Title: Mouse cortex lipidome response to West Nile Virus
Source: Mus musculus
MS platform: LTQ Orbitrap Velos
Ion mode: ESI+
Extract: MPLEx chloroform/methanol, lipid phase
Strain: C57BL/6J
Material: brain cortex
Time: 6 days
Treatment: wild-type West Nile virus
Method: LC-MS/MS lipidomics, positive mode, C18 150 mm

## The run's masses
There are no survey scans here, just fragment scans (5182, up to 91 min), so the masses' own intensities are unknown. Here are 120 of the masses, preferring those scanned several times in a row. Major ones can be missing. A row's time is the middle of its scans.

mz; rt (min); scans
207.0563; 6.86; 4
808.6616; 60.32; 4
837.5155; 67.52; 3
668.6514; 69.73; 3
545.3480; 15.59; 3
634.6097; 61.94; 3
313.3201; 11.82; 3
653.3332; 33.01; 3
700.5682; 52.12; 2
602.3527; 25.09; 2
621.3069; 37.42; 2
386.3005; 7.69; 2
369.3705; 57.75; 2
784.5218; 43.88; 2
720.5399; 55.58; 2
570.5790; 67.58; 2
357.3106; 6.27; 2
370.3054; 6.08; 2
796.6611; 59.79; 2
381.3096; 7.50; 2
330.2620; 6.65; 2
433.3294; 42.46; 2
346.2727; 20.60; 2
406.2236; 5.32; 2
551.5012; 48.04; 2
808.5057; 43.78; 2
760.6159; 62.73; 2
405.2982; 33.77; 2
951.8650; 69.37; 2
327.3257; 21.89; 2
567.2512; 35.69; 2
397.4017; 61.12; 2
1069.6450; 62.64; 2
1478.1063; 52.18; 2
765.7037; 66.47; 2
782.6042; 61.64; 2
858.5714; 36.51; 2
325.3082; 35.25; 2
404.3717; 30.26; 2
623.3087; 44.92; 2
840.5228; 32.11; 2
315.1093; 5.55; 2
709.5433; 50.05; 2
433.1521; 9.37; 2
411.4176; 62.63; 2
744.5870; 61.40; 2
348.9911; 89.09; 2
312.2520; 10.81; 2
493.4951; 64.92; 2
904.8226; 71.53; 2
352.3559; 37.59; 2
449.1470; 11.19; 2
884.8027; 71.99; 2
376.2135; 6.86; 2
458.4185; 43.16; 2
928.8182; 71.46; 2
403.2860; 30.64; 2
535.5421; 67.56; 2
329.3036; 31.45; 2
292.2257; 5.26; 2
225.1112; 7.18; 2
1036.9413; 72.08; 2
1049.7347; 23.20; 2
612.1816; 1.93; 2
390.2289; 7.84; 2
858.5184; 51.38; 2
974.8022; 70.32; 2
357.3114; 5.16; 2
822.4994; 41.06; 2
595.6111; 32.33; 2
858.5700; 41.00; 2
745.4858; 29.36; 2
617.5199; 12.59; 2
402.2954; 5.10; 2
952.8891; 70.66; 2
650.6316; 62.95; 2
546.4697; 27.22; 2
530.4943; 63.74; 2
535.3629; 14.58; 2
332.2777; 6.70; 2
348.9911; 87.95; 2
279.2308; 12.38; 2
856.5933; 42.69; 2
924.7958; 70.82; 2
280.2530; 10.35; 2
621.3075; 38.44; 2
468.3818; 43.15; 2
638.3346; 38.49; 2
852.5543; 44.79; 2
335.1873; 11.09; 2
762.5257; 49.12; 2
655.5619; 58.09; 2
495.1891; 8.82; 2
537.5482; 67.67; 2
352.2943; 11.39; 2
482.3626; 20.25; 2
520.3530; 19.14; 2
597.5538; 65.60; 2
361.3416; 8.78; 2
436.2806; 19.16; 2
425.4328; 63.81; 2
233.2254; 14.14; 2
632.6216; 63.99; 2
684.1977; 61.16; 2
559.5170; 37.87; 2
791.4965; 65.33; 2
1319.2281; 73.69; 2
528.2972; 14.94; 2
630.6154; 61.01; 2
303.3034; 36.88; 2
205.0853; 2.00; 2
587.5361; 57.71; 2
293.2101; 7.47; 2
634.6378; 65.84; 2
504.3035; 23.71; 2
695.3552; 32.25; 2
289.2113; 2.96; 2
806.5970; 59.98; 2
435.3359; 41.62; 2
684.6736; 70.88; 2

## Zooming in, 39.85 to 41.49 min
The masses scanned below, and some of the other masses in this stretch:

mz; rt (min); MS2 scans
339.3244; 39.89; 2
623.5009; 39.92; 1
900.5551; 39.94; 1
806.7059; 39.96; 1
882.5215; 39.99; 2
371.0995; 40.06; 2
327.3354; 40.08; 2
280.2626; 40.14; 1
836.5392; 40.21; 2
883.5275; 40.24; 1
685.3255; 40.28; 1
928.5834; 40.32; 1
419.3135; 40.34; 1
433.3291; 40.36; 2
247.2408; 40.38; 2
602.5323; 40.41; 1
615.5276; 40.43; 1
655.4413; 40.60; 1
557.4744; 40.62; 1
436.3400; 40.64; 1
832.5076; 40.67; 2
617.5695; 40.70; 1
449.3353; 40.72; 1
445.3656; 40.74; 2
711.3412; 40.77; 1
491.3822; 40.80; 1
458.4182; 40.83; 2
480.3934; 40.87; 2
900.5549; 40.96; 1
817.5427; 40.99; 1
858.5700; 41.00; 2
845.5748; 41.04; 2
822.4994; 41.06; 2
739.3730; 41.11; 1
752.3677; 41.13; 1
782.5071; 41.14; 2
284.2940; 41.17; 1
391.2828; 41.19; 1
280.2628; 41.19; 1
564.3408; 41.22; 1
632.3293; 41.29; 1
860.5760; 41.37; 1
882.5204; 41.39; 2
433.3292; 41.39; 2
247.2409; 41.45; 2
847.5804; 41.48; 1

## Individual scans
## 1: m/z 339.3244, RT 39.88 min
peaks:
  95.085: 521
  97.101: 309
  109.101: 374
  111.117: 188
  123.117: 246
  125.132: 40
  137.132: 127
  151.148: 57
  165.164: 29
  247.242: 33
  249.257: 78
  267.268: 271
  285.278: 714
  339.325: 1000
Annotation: Composition C22H43O2+; not identified further.
Peaks:
  95.085 C7H11+
  97.101 C7H13+
  109.101 C8H13+
  111.117 C8H15+
  123.117 C9H15+
  125.132 C9H17+
  137.132 C10H17+
  151.148 C11H19+
  165.164 C12H21+
  249.257 C18H33+ loss of C4H10O2
  267.268 C18H35O+ loss of C4H8O
  285.278 C18H37O2+ loss of C4H6
  339.325 C22H43O2+ (precursor)

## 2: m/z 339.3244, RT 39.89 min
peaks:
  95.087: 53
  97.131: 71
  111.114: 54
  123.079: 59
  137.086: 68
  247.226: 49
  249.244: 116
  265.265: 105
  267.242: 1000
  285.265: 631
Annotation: Composition C22H43O2+; not identified further. A better scan would help confirm this. Much of the strong signal is not assigned to this ion.

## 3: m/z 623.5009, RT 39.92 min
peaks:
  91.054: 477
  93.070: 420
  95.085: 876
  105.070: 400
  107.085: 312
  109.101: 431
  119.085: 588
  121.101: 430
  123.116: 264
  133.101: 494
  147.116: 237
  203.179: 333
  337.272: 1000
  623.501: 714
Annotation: Ion C41H67O4+, likely [M+H-H2O]+ of C41H68O5; structure open. Class: Glycerolipids.
Peaks:
  91.054 C7H7+
  93.070 C7H9+
  95.085 C7H11+
  105.070 C8H9+
  107.085 C8H11+
  109.101 C8H13+
  119.085 C9H11+
  121.101 C9H13+
  123.116 C9H15+
  133.101 C10H13+
  147.116 C11H15+
  203.179 C15H23+
  337.272 C21H37O3+
  623.501 C41H67O4+ (precursor)

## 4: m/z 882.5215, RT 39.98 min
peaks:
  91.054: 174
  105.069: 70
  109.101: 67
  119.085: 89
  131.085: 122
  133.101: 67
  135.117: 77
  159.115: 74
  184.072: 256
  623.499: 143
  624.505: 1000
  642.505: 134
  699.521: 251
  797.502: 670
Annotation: Ion formula probably C50H77NO10P+. Another ion of the same compound would help confirm this.

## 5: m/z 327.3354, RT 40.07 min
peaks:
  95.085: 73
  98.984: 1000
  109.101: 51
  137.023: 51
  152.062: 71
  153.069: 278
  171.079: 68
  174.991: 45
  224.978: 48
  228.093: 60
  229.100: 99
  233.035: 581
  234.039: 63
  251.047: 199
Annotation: Low-mass fragments fit 109.101 C8H13+, 95.085 C7H11+.

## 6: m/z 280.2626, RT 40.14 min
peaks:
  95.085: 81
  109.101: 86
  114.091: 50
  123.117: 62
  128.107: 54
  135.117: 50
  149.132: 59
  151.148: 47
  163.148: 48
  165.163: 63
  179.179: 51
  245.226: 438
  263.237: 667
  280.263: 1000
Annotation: Composition C18H34NO+; not identified further. Class: Fatty Acyls.
Peaks:
  95.085 C7H11+
  109.101 C8H13+
  114.091 C6H12NO+
  123.117 C9H15+
  128.107 C7H14NO+
  135.117 C10H15+
  149.132 C11H17+
  151.148 C11H19+
  163.148 C12H19+
  165.163 C12H21+
  179.179 C13H23+
  245.226 C18H29+ loss of H2O + NH3
  263.237 C18H31O+ loss of NH3
  280.263 C18H34NO+ (precursor)

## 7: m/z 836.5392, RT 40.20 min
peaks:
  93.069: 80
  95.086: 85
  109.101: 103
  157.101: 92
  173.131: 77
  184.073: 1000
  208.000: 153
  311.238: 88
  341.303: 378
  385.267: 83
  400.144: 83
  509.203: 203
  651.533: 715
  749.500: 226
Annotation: Lipid: PS 40:6 (C46H78NO10P, [M+H]+).
Peaks:
  93.069 C7H9+
  95.086 C7H11+
  109.101 C8H13+
  157.101 C12H13+
  208.000 C5H7NO6P+
  341.303 C21H41O3+

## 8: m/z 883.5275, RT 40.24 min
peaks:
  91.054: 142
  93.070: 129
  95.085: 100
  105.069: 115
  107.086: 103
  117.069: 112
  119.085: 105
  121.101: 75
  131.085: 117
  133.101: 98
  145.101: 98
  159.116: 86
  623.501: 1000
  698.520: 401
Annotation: Ion C47H80O13P+, likely [M+H]+ of C47H79O13P; structure open. Class: Glycerophospholipids.
Peaks:
  91.054 C7H7+
  93.070 C7H9+
  95.085 C7H11+
  105.069 C8H9+
  107.086 C8H11+
  117.069 C9H9+
  119.085 C9H11+
  121.101 C9H13+
  131.085 C10H11+
  133.101 C10H13+
  145.101 C11H13+
  159.116 C12H15+
  698.520 C40H75O7P+•

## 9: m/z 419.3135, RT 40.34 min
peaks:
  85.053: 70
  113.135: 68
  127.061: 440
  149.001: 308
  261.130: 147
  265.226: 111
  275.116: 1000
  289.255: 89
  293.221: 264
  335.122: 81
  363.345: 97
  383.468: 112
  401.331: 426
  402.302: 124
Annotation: Composition C26H43O4+; not identified further. A better scan would help confirm this. Much of the strong signal is not assigned to this ion.

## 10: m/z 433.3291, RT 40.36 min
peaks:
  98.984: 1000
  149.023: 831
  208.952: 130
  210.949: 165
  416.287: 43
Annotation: Ion formula probably C27H45O4+. Much of the strong signal is not assigned to this ion.

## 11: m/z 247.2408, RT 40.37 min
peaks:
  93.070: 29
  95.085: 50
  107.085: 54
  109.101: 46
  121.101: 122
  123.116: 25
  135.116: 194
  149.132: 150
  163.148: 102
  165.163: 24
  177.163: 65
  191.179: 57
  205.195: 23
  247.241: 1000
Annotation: Composition C18H31+; not identified further.
Peaks:
  93.070 C7H9+
  95.085 C7H11+
  107.085 C8H11+
  109.101 C8H13+
  121.101 C9H13+
  123.116 C9H15+
  135.116 C10H15+
  149.132 C11H17+ loss of C7H14
  163.148 C12H19+ loss of C6H12
  165.163 C12H21+ loss of C6H10
  177.163 C13H21+ loss of C5H10
  191.179 C14H23+ loss of C4H8
  205.195 C15H25+ loss of C3H6
  247.241 C18H31+ (precursor)

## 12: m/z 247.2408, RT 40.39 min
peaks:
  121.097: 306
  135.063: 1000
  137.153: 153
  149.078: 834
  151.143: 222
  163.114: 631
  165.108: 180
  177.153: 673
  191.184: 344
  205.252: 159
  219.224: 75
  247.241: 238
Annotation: Composition C18H31+; not identified further. A better scan would help confirm this. Much of the strong signal is not assigned to this ion.

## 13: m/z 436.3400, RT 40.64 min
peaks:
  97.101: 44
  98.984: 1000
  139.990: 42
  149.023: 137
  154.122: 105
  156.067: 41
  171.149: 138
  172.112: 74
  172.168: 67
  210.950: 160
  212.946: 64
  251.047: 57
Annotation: Ion formula probably C26H46NO4+. A better scan would help confirm this. Much of the strong signal is not assigned to this ion.

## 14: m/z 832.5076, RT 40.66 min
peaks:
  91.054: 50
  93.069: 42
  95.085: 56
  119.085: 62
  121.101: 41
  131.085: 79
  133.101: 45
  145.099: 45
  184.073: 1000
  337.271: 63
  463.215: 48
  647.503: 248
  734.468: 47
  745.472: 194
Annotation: Ion C46H75NO10P+, likely [M+H]+ of C46H74NO10P; structure open. Class: Glycerophospholipids.
Peaks:
  91.054 C7H7+
  93.069 C7H9+
  95.085 C7H11+
  119.085 C9H11+
  121.101 C9H13+
  131.085 C10H11+
  133.101 C10H13+
  184.073 C5H15NO4P+
  647.503 C43H67O4+

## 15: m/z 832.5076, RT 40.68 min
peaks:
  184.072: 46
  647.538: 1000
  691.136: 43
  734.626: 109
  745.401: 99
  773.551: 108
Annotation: Composition C46H75NO10P+; not identified further. A better scan would help confirm this.
Peaks:
  184.072 C5H15NO4P+
  647.538 C44H71O3+

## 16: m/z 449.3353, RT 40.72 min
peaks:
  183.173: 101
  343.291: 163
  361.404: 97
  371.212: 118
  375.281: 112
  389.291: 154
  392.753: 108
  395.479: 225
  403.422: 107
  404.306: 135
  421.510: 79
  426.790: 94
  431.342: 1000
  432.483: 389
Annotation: Ion formula probably C26H45N2O4+. A better scan would help confirm this.

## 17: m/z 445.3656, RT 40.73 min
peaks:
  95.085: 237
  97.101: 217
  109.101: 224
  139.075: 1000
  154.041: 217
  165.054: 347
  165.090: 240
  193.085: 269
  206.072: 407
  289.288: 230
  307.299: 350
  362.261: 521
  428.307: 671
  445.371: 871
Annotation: Low-mass fragments fit 109.101 C8H13+, 97.101 C7H13+, 95.085 C7H11+.

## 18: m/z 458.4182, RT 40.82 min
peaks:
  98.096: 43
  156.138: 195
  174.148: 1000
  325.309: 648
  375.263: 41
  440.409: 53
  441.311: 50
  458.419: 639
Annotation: Ion C27H56NO4+, likely [M+H]+ of C27H55NO4; structure open. Class: Fatty Acyls.
Peaks:
  98.096 C6H12N+
  156.138 C9H18NO+
  174.148 C9H20NO2+
  325.309 C21H41O2+
  440.409 C27H54NO3+ loss of H2O
  458.419 C27H56NO4+ (precursor)
Possible structures for C27H55NO4 [M+H]+ (probability):
  CCCCCCCCCCCCCCCCCC(=O)OC(C)CN(CC(C)O)CC(C)O (in silico) (0.10)
  other (0.90)

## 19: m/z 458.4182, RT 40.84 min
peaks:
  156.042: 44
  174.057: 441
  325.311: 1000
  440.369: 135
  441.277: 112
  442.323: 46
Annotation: Composition C27H56NO4+; not identified further. A better scan would help confirm this.

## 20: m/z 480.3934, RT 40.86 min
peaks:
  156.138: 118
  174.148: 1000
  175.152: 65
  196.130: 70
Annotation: Low-mass fragments fit 174.148 C9H20NO2+, 156.138 C9H18NO+.

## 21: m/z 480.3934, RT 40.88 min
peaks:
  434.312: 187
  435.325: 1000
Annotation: Tentative formulas, best first: C31H50N3O+, score 0.19.

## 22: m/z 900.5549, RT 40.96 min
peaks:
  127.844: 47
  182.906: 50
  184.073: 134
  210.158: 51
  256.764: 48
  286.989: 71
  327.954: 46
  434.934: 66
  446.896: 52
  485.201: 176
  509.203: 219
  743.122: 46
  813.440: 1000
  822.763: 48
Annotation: Ion formula probably C47H83NO13P+. Another ion of the same compound would help confirm this.

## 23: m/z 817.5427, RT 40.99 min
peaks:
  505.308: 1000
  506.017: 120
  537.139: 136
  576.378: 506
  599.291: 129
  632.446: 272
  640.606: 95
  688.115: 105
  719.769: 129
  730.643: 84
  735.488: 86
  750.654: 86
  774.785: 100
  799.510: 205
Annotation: Ion formula probably C48H73N4O7+. Another ion of the same compound would help confirm this.

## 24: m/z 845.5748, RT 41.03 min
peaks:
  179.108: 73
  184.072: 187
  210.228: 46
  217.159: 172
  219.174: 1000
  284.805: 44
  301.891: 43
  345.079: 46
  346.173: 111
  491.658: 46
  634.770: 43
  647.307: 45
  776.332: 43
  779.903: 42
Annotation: Tentatively the lipid PC 40:9 (C48H78NO8P, [M+NH4]+). A better scan would help confirm this.
Peaks:
  184.072 C5H15NO4P+
  217.159 C15H21O+
  219.174 C15H23O+

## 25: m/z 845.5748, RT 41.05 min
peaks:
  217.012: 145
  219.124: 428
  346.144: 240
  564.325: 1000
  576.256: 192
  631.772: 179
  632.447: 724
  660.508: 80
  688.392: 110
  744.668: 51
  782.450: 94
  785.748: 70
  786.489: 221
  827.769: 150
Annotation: Ion formula probably C48H82N2O8P+. A better scan would help confirm this.

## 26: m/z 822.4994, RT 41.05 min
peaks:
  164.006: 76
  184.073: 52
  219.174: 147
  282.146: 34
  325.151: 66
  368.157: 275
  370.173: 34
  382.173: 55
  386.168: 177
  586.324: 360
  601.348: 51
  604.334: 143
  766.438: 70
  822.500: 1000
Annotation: Ion C48H69N3NaO7+, likely [M+Na]+ of C48H69N3O7; structure open.
Peaks:
  164.006 C4H3N3NaO3+
  219.174 C15H23O+
  282.146 C16H21NNaO2+
  325.151 C17H22N2NaO3+
  368.157 C18H23N3NaO4+
  370.173 C18H25N3NaO4+
  382.173 C19H25N3NaO4+
  386.168 C18H25N3NaO5+
  601.348 C36H50NaO6+
  766.438 C44H61N3NaO7+ loss of C4H8
  822.500 C48H69N3NaO7+ (precursor)
Possible structures for C48H69N3O7 [M+Na]+ (probability):
  CC(C)(C)c1cc(Cn2c(=O)n(Cc3cc(C(C)(C)C)c(O)c(C(C)(C)C)c3)c(=O)n(Cc3cc(C(C)(C)C)c(O)c(C(C)(C)CO)c3)c2=O)cc(C(C)(C)C)c1O (in silico) (0.07)
  CC(C)(C)c1cc(Cn2c(=O)n(Cc3cc(C(C)(C)C)c(O)c(C(C)(C)C)c3)c(=O)n(C(O)c3cc(C(C)(C)C)c(O)c(C(C)(C)C)c3)c2=O)cc(C(C)(C)C)c1O (in silico) (0.04)
  CC(C)(C)c1cc(Cn2c(=O)n(Cc3cc(C(C)(C)C)c(O)c(C(C)(C)C)c3)c(=O)n(Cc3cc(C(C)(C)C)c(O)c(C(C)(C)C)c3O)c2=O)cc(C(C)(C)C)c1O (in silico) (0.04)
  other (0.85)

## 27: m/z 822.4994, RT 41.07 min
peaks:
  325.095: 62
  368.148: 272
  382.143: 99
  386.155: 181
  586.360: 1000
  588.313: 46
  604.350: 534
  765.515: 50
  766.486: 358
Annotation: Ion C48H69N3NaO7+, likely [M+Na]+ of C48H69N3O7; structure open. A better scan would help confirm this.
Peaks:
  325.095 C19H14N2NaO2+
  368.148 C21H22NO5+
  382.143 C25H20NO3+
  604.350 C37H47N3NaO3+
Possible structures for C48H69N3O7 [M+Na]+ (probability):
  CC(C)(C)c1cc(Cn2c(=O)n(Cc3cc(C(C)(C)C)c(O)c(C(C)(C)C)c3)c(=O)n(Cc3cc(C(C)(C)C)c(O)c(C(C)(C)CO)c3)c2=O)cc(C(C)(C)C)c1O (in silico) (0.05)
  CC(C)(C)c1cc(Cn2c(=O)n(Cc3cc(C(C)(C)C)c(O)c(C(C)(C)C)c3)c(=O)n(C(O)c3cc(C(C)(C)C)c(O)c(C(C)(C)C)c3)c2=O)cc(C(C)(C)C)c1O (in silico) (0.03)
  CC(C)(C)c1cc(Cn2c(=O)n(Cc3cc(C(C)(C)C)c(O)c(C(C)(C)C)c3)c(=O)n(Cc3cc(C(C)(C)C)c(O)c(C(C)(C)C)c3O)c2=O)cc(C(C)(C)C)c1O (in silico) (0.03)
  other (0.89)

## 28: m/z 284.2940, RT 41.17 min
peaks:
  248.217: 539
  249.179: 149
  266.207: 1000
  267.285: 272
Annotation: Ion formula probably C18H38NO+. Much of the strong signal is not assigned to this ion.

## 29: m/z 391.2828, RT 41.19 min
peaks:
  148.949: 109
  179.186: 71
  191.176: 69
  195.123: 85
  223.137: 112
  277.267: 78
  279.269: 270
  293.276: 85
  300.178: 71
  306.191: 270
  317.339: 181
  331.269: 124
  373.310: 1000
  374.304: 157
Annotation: Ion formula probably C24H39O4+. A better scan would help confirm this.

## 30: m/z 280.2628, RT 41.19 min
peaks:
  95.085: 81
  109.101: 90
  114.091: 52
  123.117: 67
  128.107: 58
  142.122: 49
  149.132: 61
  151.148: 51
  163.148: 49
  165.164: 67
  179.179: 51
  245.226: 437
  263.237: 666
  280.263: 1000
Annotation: Composition C18H34NO+; not identified further. Class: Fatty Acyls.
Peaks:
  95.085 C7H11+
  109.101 C8H13+
  114.091 C6H12NO+
  123.117 C9H15+
  128.107 C7H14NO+
  142.122 C8H16NO+
  149.132 C11H17+
  151.148 C11H19+
  163.148 C12H19+
  165.164 C12H21+
  179.179 C13H23+
  245.226 C18H29+ loss of H2O + NH3
  263.237 C18H31O+ loss of NH3
  280.263 C18H34NO+ (precursor)

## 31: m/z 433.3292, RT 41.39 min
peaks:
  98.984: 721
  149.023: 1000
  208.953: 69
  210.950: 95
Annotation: Ion formula probably C27H45O4+.
Peaks:
  149.023 C8H5O3+
Possible structures for C27H44O4 [M+H]+ (probability):
  2-O-decyl 1-O-nonyl benzene-1,2-dicarboxylate, CCCCCCCCCCOC(=O)c1ccccc1C(=O)OCCCCCCCCC (0.16)
  other (0.84)

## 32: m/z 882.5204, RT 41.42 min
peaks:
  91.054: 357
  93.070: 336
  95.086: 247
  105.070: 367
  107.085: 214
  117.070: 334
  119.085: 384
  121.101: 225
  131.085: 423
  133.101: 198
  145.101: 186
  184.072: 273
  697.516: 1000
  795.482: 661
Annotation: [M+H]+ of PS 44:11, C50H76NO10P (rule-based lipid annotation).
Peaks:
  91.054 C7H7+
  93.070 C7H9+
  95.086 C7H11+
  105.070 C8H9+
  107.085 C8H11+
  117.070 C9H9+
  119.085 C9H11+
  121.101 C9H13+
  131.085 C10H11+
  133.101 C10H13+
  145.101 C11H13+

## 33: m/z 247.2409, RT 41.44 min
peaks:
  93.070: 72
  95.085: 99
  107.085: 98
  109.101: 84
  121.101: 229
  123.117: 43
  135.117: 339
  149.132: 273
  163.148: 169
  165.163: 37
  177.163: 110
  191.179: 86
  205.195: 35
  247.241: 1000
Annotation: Composition C18H31+; not identified further.
Peaks:
  93.070 C7H9+
  95.085 C7H11+
  107.085 C8H11+
  109.101 C8H13+
  121.101 C9H13+
  123.117 C9H15+
  135.117 C10H15+
  149.132 C11H17+ loss of C7H14
  163.148 C12H19+ loss of C6H12
  165.163 C12H21+ loss of C6H10
  177.163 C13H21+ loss of C5H10
  191.179 C14H23+ loss of C4H8
  205.195 C15H25+ loss of C3H6
  247.241 C18H31+ (precursor)

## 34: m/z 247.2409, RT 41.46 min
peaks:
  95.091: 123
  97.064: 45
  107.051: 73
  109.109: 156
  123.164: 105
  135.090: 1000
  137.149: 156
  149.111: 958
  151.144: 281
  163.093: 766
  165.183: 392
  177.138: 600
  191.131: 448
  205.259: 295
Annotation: Composition C18H31+; not identified further. A better scan would help confirm this. Much of the strong signal is not assigned to this ion.

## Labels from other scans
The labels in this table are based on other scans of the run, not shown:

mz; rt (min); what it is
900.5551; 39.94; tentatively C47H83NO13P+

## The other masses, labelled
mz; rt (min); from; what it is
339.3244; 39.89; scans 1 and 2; C22H43O2+
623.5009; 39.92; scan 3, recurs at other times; probably C41H68O5 [M+H-H2O]+ (perhaps background, or a peak's tail)
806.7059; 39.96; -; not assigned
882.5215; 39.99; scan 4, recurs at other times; tentatively C50H77NO10P+ (perhaps background, or a peak's tail)
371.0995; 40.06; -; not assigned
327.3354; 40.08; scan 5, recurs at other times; not assigned (perhaps background, or a peak's tail)
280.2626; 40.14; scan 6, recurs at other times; C18H34NO+ (perhaps background, or a peak's tail)
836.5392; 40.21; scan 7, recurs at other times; PS 40:6, C46H78NO10P [M+H]+ (perhaps background, or a peak's tail)
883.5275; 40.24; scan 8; probably C47H79O13P [M+H]+
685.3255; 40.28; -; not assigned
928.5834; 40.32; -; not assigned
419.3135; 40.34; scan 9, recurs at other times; probably C26H43O4+ (the spectrum may be mixed) (perhaps background, or a peak's tail)
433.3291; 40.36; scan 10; tentatively C27H45O4+ (the spectrum may be mixed)
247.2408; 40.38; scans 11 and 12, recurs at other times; C18H31+ (perhaps background, or a peak's tail)
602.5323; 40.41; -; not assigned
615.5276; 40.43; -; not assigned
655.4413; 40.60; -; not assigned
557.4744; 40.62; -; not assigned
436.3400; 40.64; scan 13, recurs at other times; tentatively C26H46NO4+ (the spectrum may be mixed) (perhaps background, or a peak's tail)
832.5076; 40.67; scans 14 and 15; probably C46H74NO10P [M+H]+
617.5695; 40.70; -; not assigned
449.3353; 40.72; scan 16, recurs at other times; tentatively C26H45N2O4+ (perhaps background, or a peak's tail)
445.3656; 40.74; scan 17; not assigned
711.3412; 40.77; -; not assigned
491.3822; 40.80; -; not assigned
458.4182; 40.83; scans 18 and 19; probably C27H55NO4 [M+H]+
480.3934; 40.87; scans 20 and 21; not assigned
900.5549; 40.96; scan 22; tentatively C47H83NO13P+
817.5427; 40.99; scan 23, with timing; probably [M+NH4]+ of the molecule that gives 822.4994 (C48H69N3O7)
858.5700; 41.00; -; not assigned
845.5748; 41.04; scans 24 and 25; tentatively PC 40:9, C48H78NO8P [M+NH4]+
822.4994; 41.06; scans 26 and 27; probably C48H69N3O7 [M+Na]+
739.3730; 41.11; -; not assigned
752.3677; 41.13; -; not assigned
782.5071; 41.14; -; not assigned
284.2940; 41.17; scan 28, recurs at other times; tentatively C18H38NO+ (the spectrum may be mixed) (perhaps background, or a peak's tail)
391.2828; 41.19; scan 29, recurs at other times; tentatively C24H39O4+ (perhaps background, or a peak's tail)
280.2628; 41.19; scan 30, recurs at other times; C18H34NO+ (perhaps background, or a peak's tail)
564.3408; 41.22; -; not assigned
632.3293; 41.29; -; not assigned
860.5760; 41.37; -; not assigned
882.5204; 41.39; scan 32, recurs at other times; PS 44:11, C50H76NO10P [M+H]+ (perhaps background, or a peak's tail)
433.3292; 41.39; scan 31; tentatively C27H45O4+
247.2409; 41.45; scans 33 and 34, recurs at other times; C18H31+ (perhaps background, or a peak's tail)
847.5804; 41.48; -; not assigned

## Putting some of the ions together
- At 41.06 min, 2 masses probably come from one molecule, C48H69N3O7: 822.4994 [M+Na]+ and 817.5427 [M+NH4]+.